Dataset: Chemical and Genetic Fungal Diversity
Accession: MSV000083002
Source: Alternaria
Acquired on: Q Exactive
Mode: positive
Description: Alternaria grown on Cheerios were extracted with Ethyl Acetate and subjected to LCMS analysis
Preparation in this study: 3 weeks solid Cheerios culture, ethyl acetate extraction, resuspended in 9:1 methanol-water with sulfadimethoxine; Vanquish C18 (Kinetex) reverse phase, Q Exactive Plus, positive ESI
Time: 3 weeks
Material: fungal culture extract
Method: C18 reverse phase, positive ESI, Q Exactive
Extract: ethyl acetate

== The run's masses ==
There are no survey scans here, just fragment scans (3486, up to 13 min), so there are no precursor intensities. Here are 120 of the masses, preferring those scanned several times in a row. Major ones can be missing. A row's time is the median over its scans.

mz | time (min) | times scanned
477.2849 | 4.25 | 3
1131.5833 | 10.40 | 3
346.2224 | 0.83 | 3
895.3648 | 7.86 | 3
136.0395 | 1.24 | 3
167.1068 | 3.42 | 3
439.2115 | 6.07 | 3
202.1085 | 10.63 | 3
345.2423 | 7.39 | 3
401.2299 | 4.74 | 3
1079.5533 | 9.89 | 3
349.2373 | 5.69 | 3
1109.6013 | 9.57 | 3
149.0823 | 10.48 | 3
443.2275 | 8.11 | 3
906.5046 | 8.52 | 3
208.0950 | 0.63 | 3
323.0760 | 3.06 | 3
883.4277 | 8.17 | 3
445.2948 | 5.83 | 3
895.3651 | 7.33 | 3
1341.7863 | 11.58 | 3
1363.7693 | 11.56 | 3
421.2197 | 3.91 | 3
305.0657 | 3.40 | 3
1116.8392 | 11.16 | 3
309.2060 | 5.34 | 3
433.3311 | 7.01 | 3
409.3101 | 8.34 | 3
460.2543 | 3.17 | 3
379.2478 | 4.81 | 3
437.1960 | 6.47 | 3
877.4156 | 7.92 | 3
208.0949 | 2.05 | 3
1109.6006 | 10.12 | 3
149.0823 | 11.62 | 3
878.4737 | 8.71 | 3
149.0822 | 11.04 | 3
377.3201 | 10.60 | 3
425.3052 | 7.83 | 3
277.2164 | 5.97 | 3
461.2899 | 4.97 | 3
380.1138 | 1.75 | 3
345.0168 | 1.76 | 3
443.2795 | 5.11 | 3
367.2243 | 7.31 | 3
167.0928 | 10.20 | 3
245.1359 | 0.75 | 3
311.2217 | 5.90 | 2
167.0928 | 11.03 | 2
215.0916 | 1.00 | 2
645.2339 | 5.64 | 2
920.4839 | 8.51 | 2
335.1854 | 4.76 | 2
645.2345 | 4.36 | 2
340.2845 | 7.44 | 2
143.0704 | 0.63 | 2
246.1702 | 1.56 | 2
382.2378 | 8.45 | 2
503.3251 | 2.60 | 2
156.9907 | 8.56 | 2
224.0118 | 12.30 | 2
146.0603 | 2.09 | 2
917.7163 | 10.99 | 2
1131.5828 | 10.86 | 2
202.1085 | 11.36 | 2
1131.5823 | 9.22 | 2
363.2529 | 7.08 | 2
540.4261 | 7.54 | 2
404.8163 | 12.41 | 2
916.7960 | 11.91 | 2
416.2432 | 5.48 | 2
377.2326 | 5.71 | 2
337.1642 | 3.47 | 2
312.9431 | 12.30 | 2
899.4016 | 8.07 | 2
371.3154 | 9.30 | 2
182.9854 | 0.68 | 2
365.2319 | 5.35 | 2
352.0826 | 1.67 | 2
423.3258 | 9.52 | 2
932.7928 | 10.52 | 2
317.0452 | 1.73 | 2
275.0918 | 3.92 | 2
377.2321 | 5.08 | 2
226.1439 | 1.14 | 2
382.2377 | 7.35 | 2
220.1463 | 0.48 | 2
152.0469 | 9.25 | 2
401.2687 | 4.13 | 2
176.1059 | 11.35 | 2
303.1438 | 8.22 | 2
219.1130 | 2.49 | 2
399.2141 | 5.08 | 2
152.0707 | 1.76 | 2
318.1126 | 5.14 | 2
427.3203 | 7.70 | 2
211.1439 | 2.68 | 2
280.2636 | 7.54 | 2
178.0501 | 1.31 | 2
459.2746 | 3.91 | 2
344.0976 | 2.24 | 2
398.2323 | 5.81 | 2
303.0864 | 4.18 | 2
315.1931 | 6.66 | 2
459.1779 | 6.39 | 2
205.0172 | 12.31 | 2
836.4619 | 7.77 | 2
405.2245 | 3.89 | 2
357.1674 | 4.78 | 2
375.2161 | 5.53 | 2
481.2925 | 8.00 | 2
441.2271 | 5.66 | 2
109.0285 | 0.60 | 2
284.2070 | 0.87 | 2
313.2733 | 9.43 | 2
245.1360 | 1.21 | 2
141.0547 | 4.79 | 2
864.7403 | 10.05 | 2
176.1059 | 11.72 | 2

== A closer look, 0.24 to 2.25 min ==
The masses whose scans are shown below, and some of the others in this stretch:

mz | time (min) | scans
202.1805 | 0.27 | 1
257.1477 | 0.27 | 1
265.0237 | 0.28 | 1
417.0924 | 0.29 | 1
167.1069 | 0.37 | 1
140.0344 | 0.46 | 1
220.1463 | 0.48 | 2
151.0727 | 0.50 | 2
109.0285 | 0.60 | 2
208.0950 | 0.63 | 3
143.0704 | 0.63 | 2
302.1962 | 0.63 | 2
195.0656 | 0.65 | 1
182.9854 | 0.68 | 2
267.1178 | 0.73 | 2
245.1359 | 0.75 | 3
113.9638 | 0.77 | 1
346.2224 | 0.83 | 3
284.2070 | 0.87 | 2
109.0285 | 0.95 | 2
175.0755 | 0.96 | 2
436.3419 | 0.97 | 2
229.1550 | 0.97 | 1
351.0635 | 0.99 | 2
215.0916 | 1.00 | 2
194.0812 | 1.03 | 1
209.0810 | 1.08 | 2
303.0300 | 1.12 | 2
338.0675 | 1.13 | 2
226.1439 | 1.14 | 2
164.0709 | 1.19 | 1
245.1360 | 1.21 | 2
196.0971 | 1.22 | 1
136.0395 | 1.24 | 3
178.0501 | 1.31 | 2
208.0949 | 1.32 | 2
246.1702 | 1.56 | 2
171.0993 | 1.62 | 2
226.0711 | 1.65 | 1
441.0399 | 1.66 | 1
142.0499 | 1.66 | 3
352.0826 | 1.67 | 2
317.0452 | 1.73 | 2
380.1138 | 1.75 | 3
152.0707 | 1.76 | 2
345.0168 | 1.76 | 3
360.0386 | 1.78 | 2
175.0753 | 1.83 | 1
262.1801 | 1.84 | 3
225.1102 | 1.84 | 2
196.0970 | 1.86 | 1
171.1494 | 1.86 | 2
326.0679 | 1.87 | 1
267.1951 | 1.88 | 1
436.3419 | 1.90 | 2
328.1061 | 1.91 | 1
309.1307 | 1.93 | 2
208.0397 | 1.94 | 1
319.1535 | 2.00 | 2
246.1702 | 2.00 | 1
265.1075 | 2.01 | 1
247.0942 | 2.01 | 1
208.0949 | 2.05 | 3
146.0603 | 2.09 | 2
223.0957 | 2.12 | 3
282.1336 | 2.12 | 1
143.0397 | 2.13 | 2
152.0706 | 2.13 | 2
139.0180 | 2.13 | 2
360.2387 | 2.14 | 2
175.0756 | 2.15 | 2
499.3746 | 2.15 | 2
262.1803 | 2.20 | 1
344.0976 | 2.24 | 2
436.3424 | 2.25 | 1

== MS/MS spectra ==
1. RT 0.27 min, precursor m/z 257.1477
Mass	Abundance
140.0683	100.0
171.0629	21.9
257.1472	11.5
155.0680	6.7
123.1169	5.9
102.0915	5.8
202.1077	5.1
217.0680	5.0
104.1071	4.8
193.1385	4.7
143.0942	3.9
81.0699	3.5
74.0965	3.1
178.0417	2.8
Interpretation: Best ion formula, uncertain: C10H22N2NaO4+.
Fragment ions: 257.1472 C10H22N2NaO4+ (precursor); 202.1077 C9H16NO4+; 171.0629 C6H12NaO4+; 155.0680 C6H12NaO3+; 140.0683 C5H11NNaO2+; 123.1169 C9H15+; 104.1071 C5H14NO+; 102.0915 C5H12NO+

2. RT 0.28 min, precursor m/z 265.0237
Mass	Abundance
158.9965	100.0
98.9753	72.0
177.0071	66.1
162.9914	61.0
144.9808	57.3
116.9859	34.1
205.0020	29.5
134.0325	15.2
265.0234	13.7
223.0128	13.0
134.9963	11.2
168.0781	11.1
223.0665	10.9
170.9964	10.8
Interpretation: Reads as calcium adduct ion (CaC7H13O8+).

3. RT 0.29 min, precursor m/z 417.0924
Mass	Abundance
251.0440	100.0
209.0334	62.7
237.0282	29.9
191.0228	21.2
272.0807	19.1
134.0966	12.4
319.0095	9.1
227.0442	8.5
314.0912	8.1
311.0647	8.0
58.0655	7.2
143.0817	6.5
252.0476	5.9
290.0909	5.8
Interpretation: Precursor loses C6H12O6 to 237.0282. By mass alone: 143.0817 C6H11N2O2+, 134.0966 C9H12N+, 58.0655 C3H8N+. No confident formula. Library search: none.

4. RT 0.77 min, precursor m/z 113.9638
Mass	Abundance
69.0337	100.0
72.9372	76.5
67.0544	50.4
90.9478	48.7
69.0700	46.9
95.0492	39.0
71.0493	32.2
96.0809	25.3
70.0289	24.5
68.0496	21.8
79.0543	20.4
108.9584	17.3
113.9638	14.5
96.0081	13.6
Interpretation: No confident formula. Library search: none.

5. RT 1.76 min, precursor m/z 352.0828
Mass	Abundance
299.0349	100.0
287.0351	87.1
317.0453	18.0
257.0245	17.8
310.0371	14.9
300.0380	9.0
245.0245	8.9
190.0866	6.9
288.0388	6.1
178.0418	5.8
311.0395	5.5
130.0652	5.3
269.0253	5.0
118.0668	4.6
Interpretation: Tentatively CC(=O)Nc1ccc(C(O)C(CO)NC(=O)C(Cl)Cl)cc1 (C13H16Cl2N2O4, [M+NH4]+).
Fragment ions: 317.0453 C13H15Cl2N2O3+; 299.0349 C13H13Cl2N2O2+; 287.0351 C12H13Cl2N2O2+; 269.0253 C12H11Cl2N2O+; 257.0245 C11H11Cl2N2O+; 245.0245 C10H11Cl2N2O+; 190.0866 C11H12NO2+; 178.0418 C10H9ClN+; 130.0652 C9H8N+
Candidates for C13H16Cl2N2O4 [M+NH4]+, with the chance of each: 67% CC(=O)Nc1ccc(C(O)C(CO)NC(=O)C(Cl)Cl)cc1; 3% CC(=O)Nc1cccc(C(O)C(CO)NC(=O)C(Cl)Cl)c1 (in silico); 30% not listed

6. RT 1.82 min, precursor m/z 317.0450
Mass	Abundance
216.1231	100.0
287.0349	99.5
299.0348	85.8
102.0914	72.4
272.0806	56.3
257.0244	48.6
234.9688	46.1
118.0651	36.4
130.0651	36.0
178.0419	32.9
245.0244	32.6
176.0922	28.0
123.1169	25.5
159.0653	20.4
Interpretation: Elutes with scan 5, and together they fit one molecule, C13H16Cl2N2O4, as [M+NH4]+ there and [M+H-H2O]+ here. That would make the ion C13H15Cl2N2O3+.
Fragment ions: 299.0348 C13H13Cl2N2O2+; 287.0349 C12H13Cl2N2O2+; 257.0244 C11H11Cl2N2O+; 245.0244 C10H11Cl2N2O+; 178.0419 C10H9ClN+; 130.0651 C9H8N+; 123.1169 C9H15+; 118.0651 C8H8N+; 102.0914 C5H12NO+

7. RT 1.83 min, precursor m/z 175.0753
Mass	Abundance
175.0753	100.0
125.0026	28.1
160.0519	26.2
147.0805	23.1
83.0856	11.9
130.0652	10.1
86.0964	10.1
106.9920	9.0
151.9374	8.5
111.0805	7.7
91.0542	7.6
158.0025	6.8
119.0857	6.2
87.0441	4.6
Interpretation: Precursor loses CO to 147.0805. By mass alone: 130.0652 C9H8N+, 119.0857 C9H11+, 111.0805 C7H11O+, 91.0542 C7H7+, 86.0964 C5H12N+. No confident formula. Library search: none.

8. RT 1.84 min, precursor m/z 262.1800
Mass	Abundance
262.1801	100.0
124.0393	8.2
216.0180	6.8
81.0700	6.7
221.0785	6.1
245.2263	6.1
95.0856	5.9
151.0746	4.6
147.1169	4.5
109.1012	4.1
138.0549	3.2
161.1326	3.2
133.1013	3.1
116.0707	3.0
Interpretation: Best ion formula, uncertain: C16H24NO2+.
Fragment ions: 262.1801 C16H24NO2+ (precursor); 161.1326 C12H17+; 151.0746 C9H11O2+; 147.1169 C11H15+; 138.0549 C7H8NO2+; 133.1013 C10H13+; 124.0393 C6H6NO2+; 116.0707 C5H10NO2+; 109.1012 C8H13+; 95.0856 C7H11+; 81.0700 C6H9+

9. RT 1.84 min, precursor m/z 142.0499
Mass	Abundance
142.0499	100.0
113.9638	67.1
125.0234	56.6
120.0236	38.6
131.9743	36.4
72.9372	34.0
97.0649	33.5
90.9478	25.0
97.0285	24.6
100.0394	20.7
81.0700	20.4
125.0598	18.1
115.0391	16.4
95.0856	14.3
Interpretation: Ion formula C6H8NO3+; adduct and structure open. This scan alone may not settle the call.

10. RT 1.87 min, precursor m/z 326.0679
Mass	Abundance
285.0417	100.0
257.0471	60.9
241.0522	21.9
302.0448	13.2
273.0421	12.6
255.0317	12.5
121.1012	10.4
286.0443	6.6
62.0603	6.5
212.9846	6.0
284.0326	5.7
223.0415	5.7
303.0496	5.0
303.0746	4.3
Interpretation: Reads as iron adduct ion (FeC13H20NO5+).

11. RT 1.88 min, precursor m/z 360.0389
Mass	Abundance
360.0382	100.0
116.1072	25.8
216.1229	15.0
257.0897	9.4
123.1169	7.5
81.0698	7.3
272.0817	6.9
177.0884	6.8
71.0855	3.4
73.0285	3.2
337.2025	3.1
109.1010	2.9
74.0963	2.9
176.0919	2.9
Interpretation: By mass alone: 123.1169 C9H15+, 116.1072 C6H14NO+, 109.1010 C8H13+, 81.0698 C6H9+, 74.0963 C4H12N+, 73.0285 C3H5O2+, 71.0855 C5H11+. No confident formula. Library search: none.

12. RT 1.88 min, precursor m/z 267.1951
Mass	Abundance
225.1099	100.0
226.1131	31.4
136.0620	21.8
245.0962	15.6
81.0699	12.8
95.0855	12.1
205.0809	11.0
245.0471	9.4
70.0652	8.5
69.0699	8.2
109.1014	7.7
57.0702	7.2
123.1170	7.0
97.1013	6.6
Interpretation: Best ion formula, uncertain: C16H27O3+. This scan alone may not settle the call. Much of the strong signal is not assigned to this ion.

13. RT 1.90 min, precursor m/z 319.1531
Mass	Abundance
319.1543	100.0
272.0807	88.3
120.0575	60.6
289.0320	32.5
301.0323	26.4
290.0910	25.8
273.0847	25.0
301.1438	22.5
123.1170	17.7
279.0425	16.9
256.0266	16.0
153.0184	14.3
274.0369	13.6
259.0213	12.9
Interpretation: Ion formula C18H23O5+; adduct and structure open. This scan alone may not settle the call. Much of the strong signal is not assigned to this ion.

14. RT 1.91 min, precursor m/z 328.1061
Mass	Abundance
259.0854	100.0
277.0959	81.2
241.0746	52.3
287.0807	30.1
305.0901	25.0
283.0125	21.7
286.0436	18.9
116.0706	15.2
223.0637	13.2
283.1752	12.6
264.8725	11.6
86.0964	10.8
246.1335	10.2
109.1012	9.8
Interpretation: By mass alone: 116.0706 C5H10NO2+, 109.1012 C8H13+, 86.0964 C5H12N+. Tentative formulas, best first: C14H19ClN3O4+, score 0.12. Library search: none.

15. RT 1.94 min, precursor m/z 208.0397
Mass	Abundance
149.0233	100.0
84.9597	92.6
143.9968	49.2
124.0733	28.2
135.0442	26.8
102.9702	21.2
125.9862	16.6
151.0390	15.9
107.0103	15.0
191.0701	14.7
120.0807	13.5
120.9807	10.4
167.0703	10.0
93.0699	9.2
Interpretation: No confident formula. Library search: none.

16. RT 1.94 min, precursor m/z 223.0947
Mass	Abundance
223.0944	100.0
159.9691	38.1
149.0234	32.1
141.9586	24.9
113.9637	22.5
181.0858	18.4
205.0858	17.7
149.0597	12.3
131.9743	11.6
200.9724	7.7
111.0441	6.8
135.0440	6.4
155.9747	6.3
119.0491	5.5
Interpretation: Best ion formula, uncertain: C10H16NaO4+. This scan alone may not settle the call.

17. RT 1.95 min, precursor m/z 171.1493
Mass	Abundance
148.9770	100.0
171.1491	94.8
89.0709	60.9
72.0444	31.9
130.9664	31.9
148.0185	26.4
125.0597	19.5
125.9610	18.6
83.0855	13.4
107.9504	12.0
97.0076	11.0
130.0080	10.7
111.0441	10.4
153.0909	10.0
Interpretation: Best ion formula, uncertain: C9H19N2O+. Much of the strong signal is not assigned to this ion.

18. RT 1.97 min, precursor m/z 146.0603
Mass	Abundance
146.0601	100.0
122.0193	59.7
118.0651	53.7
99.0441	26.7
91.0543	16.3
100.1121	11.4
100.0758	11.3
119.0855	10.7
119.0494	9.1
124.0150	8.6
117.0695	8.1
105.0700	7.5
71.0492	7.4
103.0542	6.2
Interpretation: Best ion formula, uncertain: C9H8NO+.

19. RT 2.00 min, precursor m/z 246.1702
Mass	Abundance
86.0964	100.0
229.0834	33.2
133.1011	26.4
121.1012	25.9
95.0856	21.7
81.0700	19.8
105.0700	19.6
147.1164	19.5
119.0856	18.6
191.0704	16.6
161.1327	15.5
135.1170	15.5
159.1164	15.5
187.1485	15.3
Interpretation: Best ion formula, uncertain: C12H24NO4+. Class: Carboxylic acids and derivatives.
Fragment ions: 147.1164 C11H15+; 135.1170 C10H15+; 133.1011 C10H13+; 121.1012 C9H13+; 119.0856 C9H11+; 105.0700 C8H9+; 95.0856 C7H11+; 86.0964 C5H12N+; 81.0700 C6H9+

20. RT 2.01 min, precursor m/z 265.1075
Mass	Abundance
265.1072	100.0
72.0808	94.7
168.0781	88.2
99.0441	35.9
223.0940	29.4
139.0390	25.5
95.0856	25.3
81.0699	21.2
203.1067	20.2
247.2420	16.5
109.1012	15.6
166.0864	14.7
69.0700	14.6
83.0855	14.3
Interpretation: By mass alone: 139.0390 C7H7O3+, 109.1012 C8H13+, 99.0441 C5H7O2+, 95.0856 C7H11+, 83.0855 C6H11+, 81.0699 C6H9+, 72.0808 C4H10N+, 69.0700 C5H9+. No confident formula. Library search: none.

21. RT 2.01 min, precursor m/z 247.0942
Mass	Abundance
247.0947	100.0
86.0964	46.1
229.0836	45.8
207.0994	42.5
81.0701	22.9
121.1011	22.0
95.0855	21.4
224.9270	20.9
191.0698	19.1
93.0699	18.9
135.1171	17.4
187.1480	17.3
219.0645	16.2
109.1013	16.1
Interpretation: Precursor loses H2O to 229.0836. By mass alone: 135.1171 C10H15+, 121.1011 C9H13+, 109.1013 C8H13+, 95.0855 C7H11+, 93.0699 C7H9+, 86.0964 C5H12N+, 81.0701 C6H9+. No confident formula. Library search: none.

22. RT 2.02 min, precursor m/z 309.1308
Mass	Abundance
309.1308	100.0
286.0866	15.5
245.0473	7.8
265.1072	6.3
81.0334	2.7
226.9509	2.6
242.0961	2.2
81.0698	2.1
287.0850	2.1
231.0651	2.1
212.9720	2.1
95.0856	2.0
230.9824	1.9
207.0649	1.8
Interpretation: Ion formula C14H22NaO6+; adduct and structure open. This scan alone may not settle the call.

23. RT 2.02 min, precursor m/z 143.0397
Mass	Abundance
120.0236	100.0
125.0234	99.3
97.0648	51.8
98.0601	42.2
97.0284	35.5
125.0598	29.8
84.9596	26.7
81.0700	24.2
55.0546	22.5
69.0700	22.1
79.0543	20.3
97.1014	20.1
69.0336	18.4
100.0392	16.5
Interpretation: By mass alone: 98.0601 C5H8NO+, 97.0648 C6H9O+, 81.0700 C6H9+, 79.0543 C6H7+, 69.0700 C5H9+, 69.0336 C4H5O+. No confident formula. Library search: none.

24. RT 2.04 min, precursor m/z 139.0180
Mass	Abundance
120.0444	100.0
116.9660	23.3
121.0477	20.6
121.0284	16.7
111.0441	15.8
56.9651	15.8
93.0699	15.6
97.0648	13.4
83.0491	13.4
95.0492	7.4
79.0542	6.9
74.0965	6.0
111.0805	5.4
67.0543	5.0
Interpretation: No confident formula. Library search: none.

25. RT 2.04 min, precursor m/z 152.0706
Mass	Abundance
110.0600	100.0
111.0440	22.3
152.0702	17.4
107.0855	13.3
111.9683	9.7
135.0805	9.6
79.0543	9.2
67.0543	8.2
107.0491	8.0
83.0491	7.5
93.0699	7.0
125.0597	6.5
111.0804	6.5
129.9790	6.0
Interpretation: Ion C8H10NO2+, likely [M+H]+ of C8H9NO2; structure open.
Fragment ions: 152.0702 C8H10NO2+ (precursor); 125.0597 C7H9O2+; 111.0440 C6H7O2+; 110.0600 C6H8NO+; 107.0491 C7H7O+; 93.0699 C7H9+; 83.0491 C5H7O+; 79.0543 C6H7+; 67.0543 C5H7+
Candidates for C8H9NO2 [M+H]+, with the chance of each: 30% Acetaminophen, CC(=O)Nc1ccc(O)cc1; 17% 3-Acetamidophenol, CC(=O)Nc1cccc(O)c1; 53% not listed

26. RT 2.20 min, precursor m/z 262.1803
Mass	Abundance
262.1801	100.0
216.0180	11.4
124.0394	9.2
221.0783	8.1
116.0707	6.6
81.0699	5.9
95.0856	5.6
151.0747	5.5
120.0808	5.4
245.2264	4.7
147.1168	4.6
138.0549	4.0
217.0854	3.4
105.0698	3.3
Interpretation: Best ion formula, uncertain: C16H24NO2+.
Fragment ions: 262.1801 C16H24NO2+ (precursor); 151.0747 C9H11O2+; 147.1168 C11H15+; 138.0549 C7H8NO2+; 124.0394 C6H6NO2+; 120.0808 C8H10N+; 116.0707 C5H10NO2+; 105.0698 C8H9+; 95.0856 C7H11+; 81.0699 C6H9+

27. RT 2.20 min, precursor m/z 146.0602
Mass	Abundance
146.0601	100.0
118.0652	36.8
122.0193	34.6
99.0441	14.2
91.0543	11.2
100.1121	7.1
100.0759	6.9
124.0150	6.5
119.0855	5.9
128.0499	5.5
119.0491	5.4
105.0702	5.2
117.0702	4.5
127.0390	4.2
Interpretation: Best ion formula, uncertain: C9H8NO+.

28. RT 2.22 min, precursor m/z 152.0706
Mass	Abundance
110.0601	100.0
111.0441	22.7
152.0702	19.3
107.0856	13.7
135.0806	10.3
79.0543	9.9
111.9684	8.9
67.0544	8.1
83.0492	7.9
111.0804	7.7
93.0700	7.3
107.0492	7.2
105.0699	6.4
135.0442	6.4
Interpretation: Ion C8H10NO2+, likely [M+H]+ of C8H9NO2; structure open.
Fragment ions: 152.0702 C8H10NO2+ (precursor); 135.0442 C8H7O2+; 111.0441 C6H7O2+; 110.0601 C6H8NO+; 107.0492 C7H7O+; 93.0700 C7H9+; 83.0492 C5H7O+; 79.0543 C6H7+; 67.0544 C5H7+
Candidates for C8H9NO2 [M+H]+, with the chance of each: 30% Acetaminophen, CC(=O)Nc1ccc(O)cc1; 17% 3-Acetamidophenol, CC(=O)Nc1cccc(O)c1; 53% not listed

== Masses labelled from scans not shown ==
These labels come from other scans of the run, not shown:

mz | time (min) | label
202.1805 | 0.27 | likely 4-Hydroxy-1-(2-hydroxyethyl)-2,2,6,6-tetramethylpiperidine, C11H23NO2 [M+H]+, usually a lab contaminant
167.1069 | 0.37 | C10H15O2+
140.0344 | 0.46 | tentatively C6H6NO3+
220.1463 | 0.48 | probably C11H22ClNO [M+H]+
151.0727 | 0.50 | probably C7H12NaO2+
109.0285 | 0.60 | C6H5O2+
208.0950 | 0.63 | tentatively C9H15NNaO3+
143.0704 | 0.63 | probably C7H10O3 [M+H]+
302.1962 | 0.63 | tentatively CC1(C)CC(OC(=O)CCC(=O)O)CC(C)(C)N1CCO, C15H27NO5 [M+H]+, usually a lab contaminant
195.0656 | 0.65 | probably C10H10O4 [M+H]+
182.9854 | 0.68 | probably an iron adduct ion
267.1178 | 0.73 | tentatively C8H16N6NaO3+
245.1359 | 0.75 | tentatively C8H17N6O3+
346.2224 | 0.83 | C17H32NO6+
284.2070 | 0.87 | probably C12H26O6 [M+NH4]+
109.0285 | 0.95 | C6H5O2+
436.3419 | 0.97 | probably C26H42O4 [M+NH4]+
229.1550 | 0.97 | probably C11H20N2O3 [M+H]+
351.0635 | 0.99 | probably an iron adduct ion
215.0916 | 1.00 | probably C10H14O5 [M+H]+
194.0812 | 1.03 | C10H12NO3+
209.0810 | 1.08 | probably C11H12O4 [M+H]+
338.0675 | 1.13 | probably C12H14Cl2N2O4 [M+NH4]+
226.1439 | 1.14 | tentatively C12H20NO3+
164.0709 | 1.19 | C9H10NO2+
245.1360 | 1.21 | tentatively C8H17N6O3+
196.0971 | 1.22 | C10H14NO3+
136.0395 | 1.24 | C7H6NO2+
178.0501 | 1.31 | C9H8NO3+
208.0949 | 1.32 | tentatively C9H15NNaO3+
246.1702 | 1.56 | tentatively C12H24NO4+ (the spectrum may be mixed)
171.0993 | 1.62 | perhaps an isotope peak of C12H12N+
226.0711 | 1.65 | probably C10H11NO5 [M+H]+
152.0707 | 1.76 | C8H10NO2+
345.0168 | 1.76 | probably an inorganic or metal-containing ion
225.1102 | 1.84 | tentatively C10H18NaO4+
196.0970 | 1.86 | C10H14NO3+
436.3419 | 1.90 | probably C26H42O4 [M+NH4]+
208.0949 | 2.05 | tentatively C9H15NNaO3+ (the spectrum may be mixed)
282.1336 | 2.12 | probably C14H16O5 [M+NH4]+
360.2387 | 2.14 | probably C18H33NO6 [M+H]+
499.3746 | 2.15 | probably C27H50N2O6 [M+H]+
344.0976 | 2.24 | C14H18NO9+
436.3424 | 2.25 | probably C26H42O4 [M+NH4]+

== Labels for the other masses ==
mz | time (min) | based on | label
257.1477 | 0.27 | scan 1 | tentatively C10H22N2NaO4+
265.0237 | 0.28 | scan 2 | probably a calcium adduct ion
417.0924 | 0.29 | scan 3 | no label
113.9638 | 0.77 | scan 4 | no label
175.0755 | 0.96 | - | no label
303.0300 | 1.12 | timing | probably [M+H-H2O]+ of the molecule that gives 338.0675 (C12H14Cl2N2O4)
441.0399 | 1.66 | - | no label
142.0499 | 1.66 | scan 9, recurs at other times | probably C6H8NO3+ (perhaps background, or a peak's tail)
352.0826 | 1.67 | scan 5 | tentatively CC(=O)Nc1ccc(C(O)C(CO)NC(=O)C(Cl)Cl)cc1, C13H16Cl2N2O4 [M+NH4]+
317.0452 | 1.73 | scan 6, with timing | probably [M+H-H2O]+ of the molecule that gives 352.0826 (tentatively CC(=O)Nc1ccc(C(O)C(CO)NC(=O)C(Cl)Cl)cc1)
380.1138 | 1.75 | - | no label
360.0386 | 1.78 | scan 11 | no label
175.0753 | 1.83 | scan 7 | no label
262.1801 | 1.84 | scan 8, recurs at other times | tentatively C16H24NO2+ (perhaps background, or a peak's tail)
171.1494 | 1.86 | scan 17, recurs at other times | tentatively C9H19N2O+ (the spectrum may be mixed) (perhaps background, or a peak's tail)
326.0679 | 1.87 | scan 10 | probably an iron adduct ion
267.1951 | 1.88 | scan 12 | tentatively C16H27O3+ (the spectrum may be mixed)
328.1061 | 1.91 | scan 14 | no label
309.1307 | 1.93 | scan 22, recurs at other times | probably C14H22NaO6+ (perhaps background, or a peak's tail)
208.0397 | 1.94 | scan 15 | no label
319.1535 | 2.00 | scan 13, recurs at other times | probably C18H23O5+ (the spectrum may be mixed) (perhaps background, or a peak's tail)
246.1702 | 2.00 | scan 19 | tentatively C12H24NO4+
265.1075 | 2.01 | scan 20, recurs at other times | no label (perhaps background, or a peak's tail)
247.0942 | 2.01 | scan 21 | no label
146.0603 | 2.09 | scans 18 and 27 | tentatively C9H8NO+
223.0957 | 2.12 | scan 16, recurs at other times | tentatively C10H16NaO4+ (perhaps background, or a peak's tail)
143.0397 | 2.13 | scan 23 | no label
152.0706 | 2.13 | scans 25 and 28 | probably C8H9NO2 [M+H]+
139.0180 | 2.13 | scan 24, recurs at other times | no label (perhaps background, or a peak's tail)
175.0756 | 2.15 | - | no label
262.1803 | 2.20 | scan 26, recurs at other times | tentatively C16H24NO2+ (perhaps background, or a peak's tail)

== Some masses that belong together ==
- At 1.13 min, 2 masses probably come from one molecule, C12H14Cl2N2O4: 338.0675 [M+NH4]+ and 303.0300 [M+H-H2O]+.
- At 1.67 min, 2 masses probably come from one molecule, tentatively CC(=O)Nc1ccc(C(O)C(CO)NC(=O)C(Cl)Cl)cc1 (C13H16Cl2N2O4): 352.0826 [M+NH4]+ and 317.0452 [M+H-H2O]+.